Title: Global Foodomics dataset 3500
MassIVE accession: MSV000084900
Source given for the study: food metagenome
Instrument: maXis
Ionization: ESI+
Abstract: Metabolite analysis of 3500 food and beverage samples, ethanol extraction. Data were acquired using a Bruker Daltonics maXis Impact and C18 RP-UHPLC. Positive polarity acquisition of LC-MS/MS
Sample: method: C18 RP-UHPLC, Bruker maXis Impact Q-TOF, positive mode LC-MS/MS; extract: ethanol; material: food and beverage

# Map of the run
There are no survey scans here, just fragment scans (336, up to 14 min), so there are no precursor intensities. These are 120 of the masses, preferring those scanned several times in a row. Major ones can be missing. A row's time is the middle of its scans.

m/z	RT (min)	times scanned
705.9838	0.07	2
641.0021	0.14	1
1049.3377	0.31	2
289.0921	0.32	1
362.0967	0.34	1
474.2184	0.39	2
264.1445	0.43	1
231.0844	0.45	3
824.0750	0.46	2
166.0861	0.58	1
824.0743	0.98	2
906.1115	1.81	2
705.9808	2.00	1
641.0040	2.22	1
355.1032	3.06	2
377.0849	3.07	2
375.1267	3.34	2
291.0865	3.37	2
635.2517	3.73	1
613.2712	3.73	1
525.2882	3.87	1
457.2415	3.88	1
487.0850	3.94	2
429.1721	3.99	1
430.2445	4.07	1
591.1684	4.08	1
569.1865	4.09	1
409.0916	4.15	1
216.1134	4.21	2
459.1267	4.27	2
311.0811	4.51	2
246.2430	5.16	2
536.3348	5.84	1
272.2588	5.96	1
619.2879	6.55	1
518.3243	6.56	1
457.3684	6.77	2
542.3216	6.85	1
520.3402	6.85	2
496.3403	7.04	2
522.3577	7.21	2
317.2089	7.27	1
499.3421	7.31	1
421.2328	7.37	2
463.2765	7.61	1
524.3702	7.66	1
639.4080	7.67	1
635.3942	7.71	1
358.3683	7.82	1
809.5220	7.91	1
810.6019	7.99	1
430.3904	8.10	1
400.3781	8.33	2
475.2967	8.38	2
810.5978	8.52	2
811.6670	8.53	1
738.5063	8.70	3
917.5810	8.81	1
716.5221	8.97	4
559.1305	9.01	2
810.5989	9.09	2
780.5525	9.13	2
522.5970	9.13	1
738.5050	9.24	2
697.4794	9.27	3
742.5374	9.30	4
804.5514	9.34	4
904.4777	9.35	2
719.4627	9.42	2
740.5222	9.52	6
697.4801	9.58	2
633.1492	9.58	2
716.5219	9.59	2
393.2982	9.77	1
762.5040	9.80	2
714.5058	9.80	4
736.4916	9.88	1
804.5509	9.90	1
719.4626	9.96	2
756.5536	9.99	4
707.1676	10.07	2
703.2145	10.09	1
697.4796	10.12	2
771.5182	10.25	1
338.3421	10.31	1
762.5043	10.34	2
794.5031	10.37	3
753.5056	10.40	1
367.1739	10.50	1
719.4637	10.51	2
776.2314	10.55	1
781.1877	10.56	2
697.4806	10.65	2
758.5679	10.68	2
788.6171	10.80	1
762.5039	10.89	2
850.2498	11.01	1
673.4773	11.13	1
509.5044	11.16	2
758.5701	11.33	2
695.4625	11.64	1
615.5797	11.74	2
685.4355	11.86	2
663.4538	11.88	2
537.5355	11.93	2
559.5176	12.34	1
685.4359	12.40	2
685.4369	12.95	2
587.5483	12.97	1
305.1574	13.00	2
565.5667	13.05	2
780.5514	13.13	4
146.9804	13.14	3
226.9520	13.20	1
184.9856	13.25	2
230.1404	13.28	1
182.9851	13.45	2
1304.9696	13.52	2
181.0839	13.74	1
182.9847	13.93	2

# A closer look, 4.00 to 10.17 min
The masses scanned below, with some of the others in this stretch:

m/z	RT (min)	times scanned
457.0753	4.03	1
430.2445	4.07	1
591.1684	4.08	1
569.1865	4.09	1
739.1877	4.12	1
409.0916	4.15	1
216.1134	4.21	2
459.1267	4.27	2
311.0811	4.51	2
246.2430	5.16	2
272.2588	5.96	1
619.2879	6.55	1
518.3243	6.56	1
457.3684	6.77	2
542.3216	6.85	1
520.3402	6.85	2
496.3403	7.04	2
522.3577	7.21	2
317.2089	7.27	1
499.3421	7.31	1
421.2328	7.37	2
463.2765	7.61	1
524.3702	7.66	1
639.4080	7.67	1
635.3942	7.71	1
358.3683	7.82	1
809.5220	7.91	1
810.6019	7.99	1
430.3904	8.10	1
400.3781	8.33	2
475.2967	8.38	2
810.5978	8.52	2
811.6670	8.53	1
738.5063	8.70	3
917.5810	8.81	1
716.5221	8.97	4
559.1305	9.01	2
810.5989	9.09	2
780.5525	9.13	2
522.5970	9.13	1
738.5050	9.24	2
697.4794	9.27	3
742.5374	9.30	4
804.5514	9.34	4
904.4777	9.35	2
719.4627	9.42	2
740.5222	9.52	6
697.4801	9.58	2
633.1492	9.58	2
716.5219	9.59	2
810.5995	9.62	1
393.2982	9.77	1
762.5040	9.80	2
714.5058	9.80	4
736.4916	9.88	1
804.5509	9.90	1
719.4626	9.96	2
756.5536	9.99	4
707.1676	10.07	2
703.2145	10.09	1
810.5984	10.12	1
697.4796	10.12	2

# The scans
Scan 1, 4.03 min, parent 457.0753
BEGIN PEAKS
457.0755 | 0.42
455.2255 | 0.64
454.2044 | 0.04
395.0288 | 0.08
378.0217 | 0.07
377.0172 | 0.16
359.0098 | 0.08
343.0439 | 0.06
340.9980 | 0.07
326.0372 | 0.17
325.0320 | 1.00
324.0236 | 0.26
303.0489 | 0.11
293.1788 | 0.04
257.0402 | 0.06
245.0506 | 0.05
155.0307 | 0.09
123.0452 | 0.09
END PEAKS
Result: Tentatively avicularin, O=c1c(OC2OC(CO)C(O)C2O)c(-c2ccc(O)c(O)c2)oc2cc(O)cc(O)c12 or a related isomer (C20H18O11, [M+Na]+). (p = 0.58). Class: Flavonoids.
Annotated peaks: 155.0307 C5H8NaO4+ | 324.0236 C15H9NaO7+• | 325.0320 C15H10NaO7+ loss of C5H8O4 | 457.0755 C20H18NaO11+ precursor
Structure candidates for C20H18O11 [M+Na]+, most likely first: avicularin, O=c1c(OC2OC(CO)C(O)C2O)c(-c2ccc(O)c(O)c2)oc2cc(O)cc(O)c12: 34% | O=c1c(O)c(-c2ccc(O)c(OC3OC(CO)C(O)C3O)c2)oc2cc(O)cc(O)c12: 5% | O=c1cc(-c2ccc(O)c(O)c2)oc2cc(O)c(OC3OC(CO)C(O)C3O)c(O)c12: 4% | other: 57%

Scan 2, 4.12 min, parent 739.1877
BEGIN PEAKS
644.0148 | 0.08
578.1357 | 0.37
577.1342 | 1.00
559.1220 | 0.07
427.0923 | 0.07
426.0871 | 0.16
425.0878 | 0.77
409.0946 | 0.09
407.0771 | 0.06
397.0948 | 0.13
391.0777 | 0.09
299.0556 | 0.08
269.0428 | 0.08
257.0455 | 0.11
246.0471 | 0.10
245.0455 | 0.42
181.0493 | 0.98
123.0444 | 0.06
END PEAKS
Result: Ion C36H35O17+, likely [M+H]+ of C36H34O17; structure open. (p = 0.81).
Annotated peaks: 123.0444 C7H7O2+ | 181.0493 C9H9O4+ | 245.0455 C13H9O5+ | 257.0455 C14H9O5+ | 299.0556 C16H11O6+ | 407.0771 C22H15O8+ | 425.0878 C22H17O9+ | 559.1220 C30H23O11+ loss of C6H12O6 | 577.1342 C30H25O12+ loss of C6H10O5

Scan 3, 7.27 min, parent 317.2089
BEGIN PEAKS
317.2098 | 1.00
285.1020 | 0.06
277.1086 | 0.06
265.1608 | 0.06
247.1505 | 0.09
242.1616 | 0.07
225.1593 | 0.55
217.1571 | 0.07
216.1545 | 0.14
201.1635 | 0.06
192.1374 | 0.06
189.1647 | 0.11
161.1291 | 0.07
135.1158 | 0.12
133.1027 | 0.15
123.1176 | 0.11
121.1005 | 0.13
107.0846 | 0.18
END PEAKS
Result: Ion formula C18H30NaO3+; adduct and structure open. This ion alone may not settle the call.

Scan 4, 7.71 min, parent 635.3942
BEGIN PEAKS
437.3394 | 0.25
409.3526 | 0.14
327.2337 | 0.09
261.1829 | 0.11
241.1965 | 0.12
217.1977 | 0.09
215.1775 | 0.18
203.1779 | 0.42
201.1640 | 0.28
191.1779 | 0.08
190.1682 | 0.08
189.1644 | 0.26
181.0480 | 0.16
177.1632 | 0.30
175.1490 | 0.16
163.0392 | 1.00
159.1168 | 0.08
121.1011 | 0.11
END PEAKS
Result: By mass alone: 159.1168 C12H15+, 121.1011 C9H13+.

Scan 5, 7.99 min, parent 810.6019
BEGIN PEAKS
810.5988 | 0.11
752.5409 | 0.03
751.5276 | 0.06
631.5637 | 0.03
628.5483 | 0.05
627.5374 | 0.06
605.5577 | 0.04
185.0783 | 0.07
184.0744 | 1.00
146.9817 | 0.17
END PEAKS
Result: Ion formula C44H86NNaO8P+; adduct and structure open.

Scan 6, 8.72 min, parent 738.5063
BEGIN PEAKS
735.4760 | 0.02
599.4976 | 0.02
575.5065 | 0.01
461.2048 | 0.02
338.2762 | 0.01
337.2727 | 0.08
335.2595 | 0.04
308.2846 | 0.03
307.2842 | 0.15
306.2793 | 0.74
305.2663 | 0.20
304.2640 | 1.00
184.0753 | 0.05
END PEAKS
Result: Ion C41H73NO8P+, likely [M+H]+ of C41H72NO8P; structure open. (p = 0.81). Class: Glycerophospholipids.
Annotated peaks: 184.0753 C12H10NO+ | 304.2640 C20H34NO+ | 306.2793 C20H36NO+ | 337.2727 C21H37O3+

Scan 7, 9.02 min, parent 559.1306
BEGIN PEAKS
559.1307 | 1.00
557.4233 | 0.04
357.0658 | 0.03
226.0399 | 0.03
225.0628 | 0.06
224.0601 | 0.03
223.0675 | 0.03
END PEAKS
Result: Likely siloxane background ion. A better scan would help confirm this. (p = 0.87)

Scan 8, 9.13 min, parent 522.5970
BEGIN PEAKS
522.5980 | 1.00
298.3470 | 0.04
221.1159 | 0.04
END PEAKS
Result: Ion formula probably C36H76N+. A better scan would help confirm this. (p = 0.88).
Annotated peaks: 298.3470 C20H44N+ | 522.5980 C36H76N+ precursor

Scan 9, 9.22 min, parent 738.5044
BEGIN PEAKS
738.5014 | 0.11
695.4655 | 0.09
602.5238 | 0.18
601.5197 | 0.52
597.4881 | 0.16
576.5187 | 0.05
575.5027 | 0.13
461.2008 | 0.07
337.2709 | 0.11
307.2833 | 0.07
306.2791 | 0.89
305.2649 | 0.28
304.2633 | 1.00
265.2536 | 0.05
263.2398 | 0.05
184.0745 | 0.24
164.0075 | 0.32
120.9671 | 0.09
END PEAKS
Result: Ion formula probably C39H74NNaO8P+. (p = 0.88). Class: Glycerophospholipids.
Annotated peaks: 164.0075 C2H8NNaO4P+ | 265.2536 C18H33O+ | 304.2633 C20H34NO+ | 306.2791 C20H36NO+ | 337.2709 C19H38NaO3+ | 695.4655 C37H69NaO8P+ loss of C2H5N | 738.5014 C39H74NNaO8P+ precursor

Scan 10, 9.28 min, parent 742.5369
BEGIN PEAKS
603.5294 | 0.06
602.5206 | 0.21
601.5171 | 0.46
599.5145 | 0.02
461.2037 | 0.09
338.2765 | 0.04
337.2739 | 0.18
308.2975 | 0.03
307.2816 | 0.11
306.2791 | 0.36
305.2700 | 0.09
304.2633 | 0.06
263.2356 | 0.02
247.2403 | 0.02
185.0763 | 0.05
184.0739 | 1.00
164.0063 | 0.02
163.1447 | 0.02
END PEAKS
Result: Ion formula C41H77NO8P+; adduct and structure open. (p = 0.99). Class: Glycerophospholipids.
Annotated peaks: 184.0739 C5H15NO4P+ | 304.2633 C20H34NO+ | 305.2700 C17H37O4+ | 306.2791 C20H36NO+ | 337.2739 C21H37O3+ | 601.5171 C39H69O4+ loss of C2H8NO4P

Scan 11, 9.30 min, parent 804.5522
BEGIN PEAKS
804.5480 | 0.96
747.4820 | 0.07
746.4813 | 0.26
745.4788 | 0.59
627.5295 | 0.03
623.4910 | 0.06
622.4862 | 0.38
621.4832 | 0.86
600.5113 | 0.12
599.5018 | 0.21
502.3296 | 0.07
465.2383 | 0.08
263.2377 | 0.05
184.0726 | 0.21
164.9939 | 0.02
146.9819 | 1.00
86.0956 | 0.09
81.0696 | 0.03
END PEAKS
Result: Ion formula C44H80NNaO8P+; adduct and structure open. (p = 0.98). Class: Glycerophospholipids.
Annotated peaks: 86.0956 C5H12N+ | 146.9819 C2H5NaO4P+ | 263.2377 C18H31O+ | 502.3296 C26H49NO6P+ | 745.4788 C41H71NaO8P+ loss of C3H9N | 804.5480 C44H80NNaO8P+ precursor

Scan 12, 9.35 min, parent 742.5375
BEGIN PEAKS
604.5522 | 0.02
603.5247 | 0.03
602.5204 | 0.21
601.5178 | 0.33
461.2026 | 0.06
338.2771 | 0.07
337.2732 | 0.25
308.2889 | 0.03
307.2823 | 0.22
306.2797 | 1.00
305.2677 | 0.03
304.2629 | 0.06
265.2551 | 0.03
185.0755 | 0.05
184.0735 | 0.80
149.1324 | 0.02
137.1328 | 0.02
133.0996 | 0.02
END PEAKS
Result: Ion formula C41H77NO8P+; adduct and structure open. (p = 0.99). Class: Glycerophospholipids.
Annotated peaks: 184.0735 C5H15NO4P+ | 304.2629 C20H34NO+ | 306.2797 C20H36NO+ | 337.2732 C21H37O3+ | 601.5178 C39H69O4+ loss of C2H8NO4P

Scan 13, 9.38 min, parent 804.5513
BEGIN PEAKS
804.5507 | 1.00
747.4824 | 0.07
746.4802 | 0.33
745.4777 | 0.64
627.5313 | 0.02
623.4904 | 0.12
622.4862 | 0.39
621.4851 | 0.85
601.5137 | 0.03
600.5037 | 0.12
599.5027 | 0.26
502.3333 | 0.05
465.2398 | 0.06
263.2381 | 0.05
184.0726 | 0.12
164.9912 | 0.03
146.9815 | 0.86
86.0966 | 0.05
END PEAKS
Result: Ion formula C44H80NNaO8P+; adduct and structure open. (p = 0.98). Class: Glycerophospholipids.
Annotated peaks: 86.0966 C5H12N+ | 146.9815 C2H5NaO4P+ | 263.2381 C18H31O+ | 745.4777 C41H71NaO8P+ loss of C3H9N | 804.5507 C44H80NNaO8P+ precursor

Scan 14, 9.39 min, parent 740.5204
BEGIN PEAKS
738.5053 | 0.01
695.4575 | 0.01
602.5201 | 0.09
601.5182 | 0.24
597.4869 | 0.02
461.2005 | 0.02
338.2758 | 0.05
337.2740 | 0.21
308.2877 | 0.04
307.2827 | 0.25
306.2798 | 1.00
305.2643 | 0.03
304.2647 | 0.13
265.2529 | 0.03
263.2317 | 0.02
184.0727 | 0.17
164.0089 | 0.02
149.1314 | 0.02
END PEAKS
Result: [M+H]+ of C41H74NO8P: LNAPE 18:2/N-18:2, CCCCCC=CCC=CCCCCCCCC(=O)NCCOP(=O)(O)OCC(O)COC(=O)CCCCCCCC=CCC=CCCCCC, or an isomer much like it. (p = 0.97). Class: Glycerophospholipids.
Annotated peaks: 184.0727 C5H15NO4P+ | 304.2647 C20H34NO+ | 306.2798 C20H36NO+ | 337.2740 C21H37O3+ | 601.5182 C39H69O4+ loss of C2H6NO4P
Structure candidates for C41H74NO8P [M+H]+, most likely first: LNAPE 18:2/N-18:2, CCCCCC=CCC=CCCCCCCCC(=O)NCCOP(=O)(O)OCC(O)COC(=O)CCCCCCCC=CCC=CCCCCC: 38% | other: 62%

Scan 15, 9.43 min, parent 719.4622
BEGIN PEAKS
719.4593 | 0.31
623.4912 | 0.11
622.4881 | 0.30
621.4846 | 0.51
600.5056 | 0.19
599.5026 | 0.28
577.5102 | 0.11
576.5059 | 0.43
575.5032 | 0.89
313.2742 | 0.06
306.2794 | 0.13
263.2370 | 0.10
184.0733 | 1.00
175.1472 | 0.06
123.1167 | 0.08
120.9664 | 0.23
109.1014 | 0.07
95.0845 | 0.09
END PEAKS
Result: Precursor loses H3PO4 to 621.4846. By mass alone: 123.1167 C9H15+, 109.1014 C8H13+.

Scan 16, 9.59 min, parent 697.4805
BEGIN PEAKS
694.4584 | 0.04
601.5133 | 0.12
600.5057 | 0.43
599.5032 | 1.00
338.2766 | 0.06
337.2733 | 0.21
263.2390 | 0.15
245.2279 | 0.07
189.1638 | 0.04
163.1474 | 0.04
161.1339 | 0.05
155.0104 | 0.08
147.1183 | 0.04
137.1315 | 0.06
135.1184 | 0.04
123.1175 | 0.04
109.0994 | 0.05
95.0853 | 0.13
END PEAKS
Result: A weak lead: PA 36:4, C39H69O8P, [M+H]+. A better scan would help confirm this. (p = 0.60).
Annotated peaks: 95.0853 C7H11+ | 155.0104 C3H8O5P+ | 337.2733 C21H37O3+ | 599.5032 C39H67O4+ loss of H3PO4

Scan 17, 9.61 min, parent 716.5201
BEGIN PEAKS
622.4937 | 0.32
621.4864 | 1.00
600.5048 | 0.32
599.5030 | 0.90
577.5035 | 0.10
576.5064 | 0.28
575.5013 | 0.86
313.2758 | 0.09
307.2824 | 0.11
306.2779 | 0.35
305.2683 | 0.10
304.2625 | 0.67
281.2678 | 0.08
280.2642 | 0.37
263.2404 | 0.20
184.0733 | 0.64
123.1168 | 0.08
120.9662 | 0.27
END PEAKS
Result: Ion formula C39H75NO8P+; adduct and structure open. (p = 0.97). Class: Glycerophospholipids.
Annotated peaks: 123.1168 C9H15+ | 184.0733 C5H15NO4P+ | 280.2642 C18H34NO+ | 304.2625 C20H34NO+ | 306.2779 C20H36NO+ | 575.5013 C37H67O4+ loss of C2H8NO4P | 621.4864 C34H70O7P+ loss of C5H5NO

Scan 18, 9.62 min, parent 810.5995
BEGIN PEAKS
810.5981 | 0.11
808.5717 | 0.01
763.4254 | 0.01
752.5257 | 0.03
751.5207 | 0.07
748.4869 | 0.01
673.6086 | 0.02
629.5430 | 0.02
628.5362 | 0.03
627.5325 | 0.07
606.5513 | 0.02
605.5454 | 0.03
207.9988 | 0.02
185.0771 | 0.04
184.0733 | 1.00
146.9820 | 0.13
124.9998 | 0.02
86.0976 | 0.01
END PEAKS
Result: Ion formula C44H86NNaO8P+; adduct and structure open. (p = 0.95). Class: Glycerophospholipids.
Annotated peaks: 146.9820 C2H5NaO4P+ | 810.5981 C44H86NNaO8P+ precursor

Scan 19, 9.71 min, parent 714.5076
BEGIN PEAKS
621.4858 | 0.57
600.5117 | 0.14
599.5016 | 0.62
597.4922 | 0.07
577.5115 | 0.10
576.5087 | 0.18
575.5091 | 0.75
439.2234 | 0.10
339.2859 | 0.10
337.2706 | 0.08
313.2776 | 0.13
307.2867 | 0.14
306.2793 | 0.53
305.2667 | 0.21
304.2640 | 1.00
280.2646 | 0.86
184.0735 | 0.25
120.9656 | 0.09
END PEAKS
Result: Ion formula probably C39H73NO8P+. This ion alone may not settle the call. (p = 0.75).
Annotated peaks: 184.0735 C5H15NO4P+ | 280.2646 C18H34NO+ | 304.2640 C20H34NO+ | 306.2793 C20H36NO+ | 313.2776 C22H35N+• | 600.5117 C35H71NO4P+ loss of C4H2O4 | 621.4858 C34H70O7P+ loss of C5H3NO

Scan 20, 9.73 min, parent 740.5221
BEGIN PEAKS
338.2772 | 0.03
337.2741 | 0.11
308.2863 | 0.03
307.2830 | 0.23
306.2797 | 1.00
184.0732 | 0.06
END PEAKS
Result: Likely LNAPE 18:2/N-18:2, CCCCCC=CCC=CCCCCCCCC(=O)NCCOP(=O)(O)OCC(O)COC(=O)CCCCCCCC=CCC=CCCCCC or a close isomer (C41H74NO8P, [M+H]+). (p = 0.74). Class: Glycerophospholipids.
Annotated peaks: 184.0732 C5H15NO4P+ | 306.2797 C20H36NO+ | 337.2741 C21H37O3+

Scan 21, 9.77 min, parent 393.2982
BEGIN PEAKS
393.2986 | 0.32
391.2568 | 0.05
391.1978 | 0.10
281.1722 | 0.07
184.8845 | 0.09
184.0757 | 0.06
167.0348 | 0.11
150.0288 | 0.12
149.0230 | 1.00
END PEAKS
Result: Ion C22H42NaO4+, likely [M+Na]+ of C22H42O4; structure open.

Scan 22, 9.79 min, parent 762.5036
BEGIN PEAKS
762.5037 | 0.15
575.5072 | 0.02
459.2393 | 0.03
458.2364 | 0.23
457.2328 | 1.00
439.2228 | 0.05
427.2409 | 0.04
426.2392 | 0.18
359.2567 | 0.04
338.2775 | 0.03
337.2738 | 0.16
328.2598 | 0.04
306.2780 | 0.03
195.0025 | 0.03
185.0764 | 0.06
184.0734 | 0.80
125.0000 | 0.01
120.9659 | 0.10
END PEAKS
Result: Ion formula C41H74NNaO8P+; adduct and structure open. (p = 0.93). Class: Glycerophospholipids.
Annotated peaks: 337.2738 C21H37O3+ | 457.2328 C21H39NaO7P+ | 762.5037 C41H74NNaO8P+ precursor

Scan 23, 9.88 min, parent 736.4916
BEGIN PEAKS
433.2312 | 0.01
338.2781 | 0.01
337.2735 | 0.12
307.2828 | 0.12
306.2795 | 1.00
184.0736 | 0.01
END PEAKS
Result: Tentatively CCC=CCC=CCC=CCC=CCCCCC(=O)OCC(O)COP(=O)(O)OCCNC(=O)CCCCCCCC=CCC=CCCCCC or a related isomer (C41H70NO8P, [M+H]+). (p = 0.52). Class: Glycerophospholipids.
Annotated peaks: 306.2795 C20H36NO+ | 337.2735 C21H37O3+
Structure candidates for C41H70NO8P [M+H]+, most likely first: CCC=CCC=CCC=CCC=CCCCCC(=O)OCC(O)COP(=O)(O)OCCNC(=O)CCCCCCCC=CCC=CCCCCC: 42% | other: 58%

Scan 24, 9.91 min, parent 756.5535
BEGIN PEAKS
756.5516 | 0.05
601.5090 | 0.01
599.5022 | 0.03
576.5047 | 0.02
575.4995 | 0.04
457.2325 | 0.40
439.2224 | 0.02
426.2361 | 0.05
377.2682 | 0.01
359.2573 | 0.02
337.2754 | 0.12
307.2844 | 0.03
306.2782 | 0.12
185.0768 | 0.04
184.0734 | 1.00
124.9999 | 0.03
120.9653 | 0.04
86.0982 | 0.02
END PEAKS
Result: Fragments are those of a phosphatidylcholine. Mass fits PC 34:3, C42H78NO8P, as [M+H]+.
Annotated peaks: 184.0734 C5H15NO4P+ | 306.2782 C20H36NO+ | 337.2754 C21H37O3+ | 756.5516 C42H79NO8P+ precursor

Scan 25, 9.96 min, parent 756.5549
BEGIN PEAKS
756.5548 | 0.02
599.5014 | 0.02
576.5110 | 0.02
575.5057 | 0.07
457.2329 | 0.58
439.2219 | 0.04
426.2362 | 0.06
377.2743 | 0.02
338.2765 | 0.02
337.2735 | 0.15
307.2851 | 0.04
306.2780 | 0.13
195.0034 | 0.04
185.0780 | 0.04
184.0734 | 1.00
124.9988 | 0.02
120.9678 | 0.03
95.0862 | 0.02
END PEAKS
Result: Level 3: PC 34:3 | C42H78NO8P | [M+H]+.
Annotated peaks: 184.0734 C5H15NO4P+ | 306.2780 C20H36NO+ | 337.2735 C21H37O3+ | 575.5057 C37H67O4+ loss of C5H12NO4P | 756.5548 C42H79NO8P+ precursor

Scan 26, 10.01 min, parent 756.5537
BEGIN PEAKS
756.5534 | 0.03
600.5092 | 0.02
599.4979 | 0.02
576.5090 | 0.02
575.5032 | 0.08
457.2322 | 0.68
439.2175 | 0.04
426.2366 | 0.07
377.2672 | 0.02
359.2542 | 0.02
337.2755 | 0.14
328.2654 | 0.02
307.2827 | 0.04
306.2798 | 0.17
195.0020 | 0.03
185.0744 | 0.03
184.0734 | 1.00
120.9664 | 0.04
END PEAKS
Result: [M+H]+ of PC 34:3, C42H78NO8P (rule-based lipid annotation).
Annotated peaks: 184.0734 C5H15NO4P+ | 306.2798 C20H36NO+ | 575.5032 C37H67O4+ loss of C5H12NO4P | 756.5534 C42H79NO8P+ precursor

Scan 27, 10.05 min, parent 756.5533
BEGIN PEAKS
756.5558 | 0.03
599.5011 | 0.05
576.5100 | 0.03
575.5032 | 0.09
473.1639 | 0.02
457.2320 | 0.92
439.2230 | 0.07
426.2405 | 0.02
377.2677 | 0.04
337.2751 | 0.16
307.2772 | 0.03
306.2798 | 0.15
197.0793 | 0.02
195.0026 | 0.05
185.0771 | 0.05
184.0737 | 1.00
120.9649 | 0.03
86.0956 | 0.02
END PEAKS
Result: Fragments are those of a phosphatidylcholine. Mass fits PC 34:3, C42H78NO8P, as [M+H]+.
Annotated peaks: 184.0737 C5H15NO4P+ | 306.2798 C20H36NO+ | 337.2751 C21H37O3+ | 575.5032 C37H67O4+ loss of C5H12NO4P | 599.5011 C39H67O4+ | 756.5558 C42H79NO8P+ precursor

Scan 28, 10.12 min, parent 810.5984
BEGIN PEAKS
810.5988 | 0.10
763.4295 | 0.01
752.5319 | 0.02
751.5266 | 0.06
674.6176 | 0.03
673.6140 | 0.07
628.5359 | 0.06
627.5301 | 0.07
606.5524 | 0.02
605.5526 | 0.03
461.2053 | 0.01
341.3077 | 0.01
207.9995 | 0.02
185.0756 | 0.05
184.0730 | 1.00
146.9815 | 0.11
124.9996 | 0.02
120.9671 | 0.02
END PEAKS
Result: Ion formula C44H86NNaO8P+; adduct and structure open. (p = 0.95). Class: Glycerophospholipids.
Annotated peaks: 146.9815 C2H5NaO4P+ | 627.5301 C39H72NaO4+ loss of C5H14NO4P | 751.5266 C41H77NaO8P+ loss of C3H9N | 810.5988 C44H86NNaO8P+ precursor

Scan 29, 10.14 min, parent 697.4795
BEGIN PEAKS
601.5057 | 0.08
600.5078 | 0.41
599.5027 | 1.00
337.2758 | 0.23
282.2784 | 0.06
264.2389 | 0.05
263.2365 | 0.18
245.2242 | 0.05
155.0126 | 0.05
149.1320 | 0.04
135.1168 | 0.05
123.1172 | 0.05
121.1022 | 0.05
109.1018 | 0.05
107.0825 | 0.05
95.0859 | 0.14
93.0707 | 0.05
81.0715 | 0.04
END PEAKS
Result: A weak lead: PA 36:4, C39H69O8P, [M+H]+. (p = 0.51).
Annotated peaks: 93.0707 C7H9+ | 95.0859 C7H11+ | 109.1018 C8H13+ | 121.1022 C9H13+ | 123.1172 C9H15+ | 135.1168 C10H15+ | 149.1320 C11H17+ | 263.2365 C18H31O+ | 599.5027 C39H67O4+ loss of H3PO4

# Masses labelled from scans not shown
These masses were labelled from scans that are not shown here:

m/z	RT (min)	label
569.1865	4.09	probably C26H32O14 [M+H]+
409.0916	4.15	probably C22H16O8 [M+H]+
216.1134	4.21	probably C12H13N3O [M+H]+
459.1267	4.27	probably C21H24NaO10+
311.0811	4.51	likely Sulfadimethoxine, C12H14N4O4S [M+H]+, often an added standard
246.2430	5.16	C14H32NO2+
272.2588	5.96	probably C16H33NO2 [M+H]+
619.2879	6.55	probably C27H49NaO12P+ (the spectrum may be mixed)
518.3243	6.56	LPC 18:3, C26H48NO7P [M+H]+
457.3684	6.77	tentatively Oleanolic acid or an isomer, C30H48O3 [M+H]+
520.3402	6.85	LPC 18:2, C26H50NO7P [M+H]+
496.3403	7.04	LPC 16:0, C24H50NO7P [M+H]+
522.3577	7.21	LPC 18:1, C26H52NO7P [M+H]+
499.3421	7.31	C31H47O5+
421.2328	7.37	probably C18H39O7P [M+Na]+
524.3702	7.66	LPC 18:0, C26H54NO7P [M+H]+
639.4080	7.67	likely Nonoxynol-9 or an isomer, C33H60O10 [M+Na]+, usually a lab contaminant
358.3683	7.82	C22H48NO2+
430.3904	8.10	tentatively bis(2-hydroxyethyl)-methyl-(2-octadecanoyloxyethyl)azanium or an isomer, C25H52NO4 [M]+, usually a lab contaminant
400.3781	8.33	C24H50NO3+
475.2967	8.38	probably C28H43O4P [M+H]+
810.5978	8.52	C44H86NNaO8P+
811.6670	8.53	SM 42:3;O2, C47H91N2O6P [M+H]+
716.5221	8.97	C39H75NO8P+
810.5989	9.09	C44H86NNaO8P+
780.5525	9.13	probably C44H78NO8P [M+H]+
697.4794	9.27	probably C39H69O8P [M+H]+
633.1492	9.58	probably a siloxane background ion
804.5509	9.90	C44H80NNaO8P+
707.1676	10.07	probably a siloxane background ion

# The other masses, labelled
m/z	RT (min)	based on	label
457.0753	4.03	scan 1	tentatively avicularin or an isomer, C20H18O11 [M+Na]+
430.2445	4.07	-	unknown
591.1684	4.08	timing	probably [M+Na]+ of the molecule that gives 569.1865 (C26H32O14)
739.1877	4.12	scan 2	probably C36H34O17 [M+H]+
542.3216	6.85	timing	probably [M+Na]+ of the molecule that gives 520.3402 (LPC 18:2)
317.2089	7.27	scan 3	probably C18H30NaO3+
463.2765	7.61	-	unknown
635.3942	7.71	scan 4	unknown
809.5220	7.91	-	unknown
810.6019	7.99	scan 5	probably C44H86NNaO8P+
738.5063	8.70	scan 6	probably C41H72NO8P [M+H]+
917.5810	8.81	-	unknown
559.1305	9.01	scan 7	probably a siloxane background ion
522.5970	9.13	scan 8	tentatively C36H76N+
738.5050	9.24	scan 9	tentatively C39H74NNaO8P+
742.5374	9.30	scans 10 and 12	C41H77NO8P+
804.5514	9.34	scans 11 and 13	C44H80NNaO8P+
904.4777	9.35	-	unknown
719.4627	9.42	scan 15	unknown
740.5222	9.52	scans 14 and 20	LNAPE 18:2/N-18:2 or an isomer, C41H74NO8P [M+H]+
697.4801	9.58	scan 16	tentatively PA 36:4, C39H69O8P [M+H]+
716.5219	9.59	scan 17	C39H75NO8P+
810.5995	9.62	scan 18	C44H86NNaO8P+
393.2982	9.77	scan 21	probably C22H42O4 [M+Na]+
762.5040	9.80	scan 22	C41H74NNaO8P+
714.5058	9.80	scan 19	tentatively C39H73NO8P+
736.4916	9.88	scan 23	tentatively CCC=CCC=CCC=CCC=CCCCCC(=O)OCC(O)COP(=O)(O)OCCNC(=O)CCCCCCCC=CCC=CCCCCC or an isomer, C41H70NO8P [M+H]+
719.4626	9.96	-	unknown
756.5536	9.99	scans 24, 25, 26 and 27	PC 34:3, C42H78NO8P [M+H]+
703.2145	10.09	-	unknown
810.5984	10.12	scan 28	C44H86NNaO8P+
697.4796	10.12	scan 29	tentatively PA 36:4, C39H69O8P [M+H]+

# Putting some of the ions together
- At 4.09 min, 2 masses probably come from one molecule, C26H32O14: 569.1865 [M+H]+ and 591.1684 [M+Na]+.
- At 6.85 min, 2 masses probably come from one molecule, LPC 18:2 (C26H50NO7P): 520.3402 [M+H]+ and 542.3216 [M+Na]+.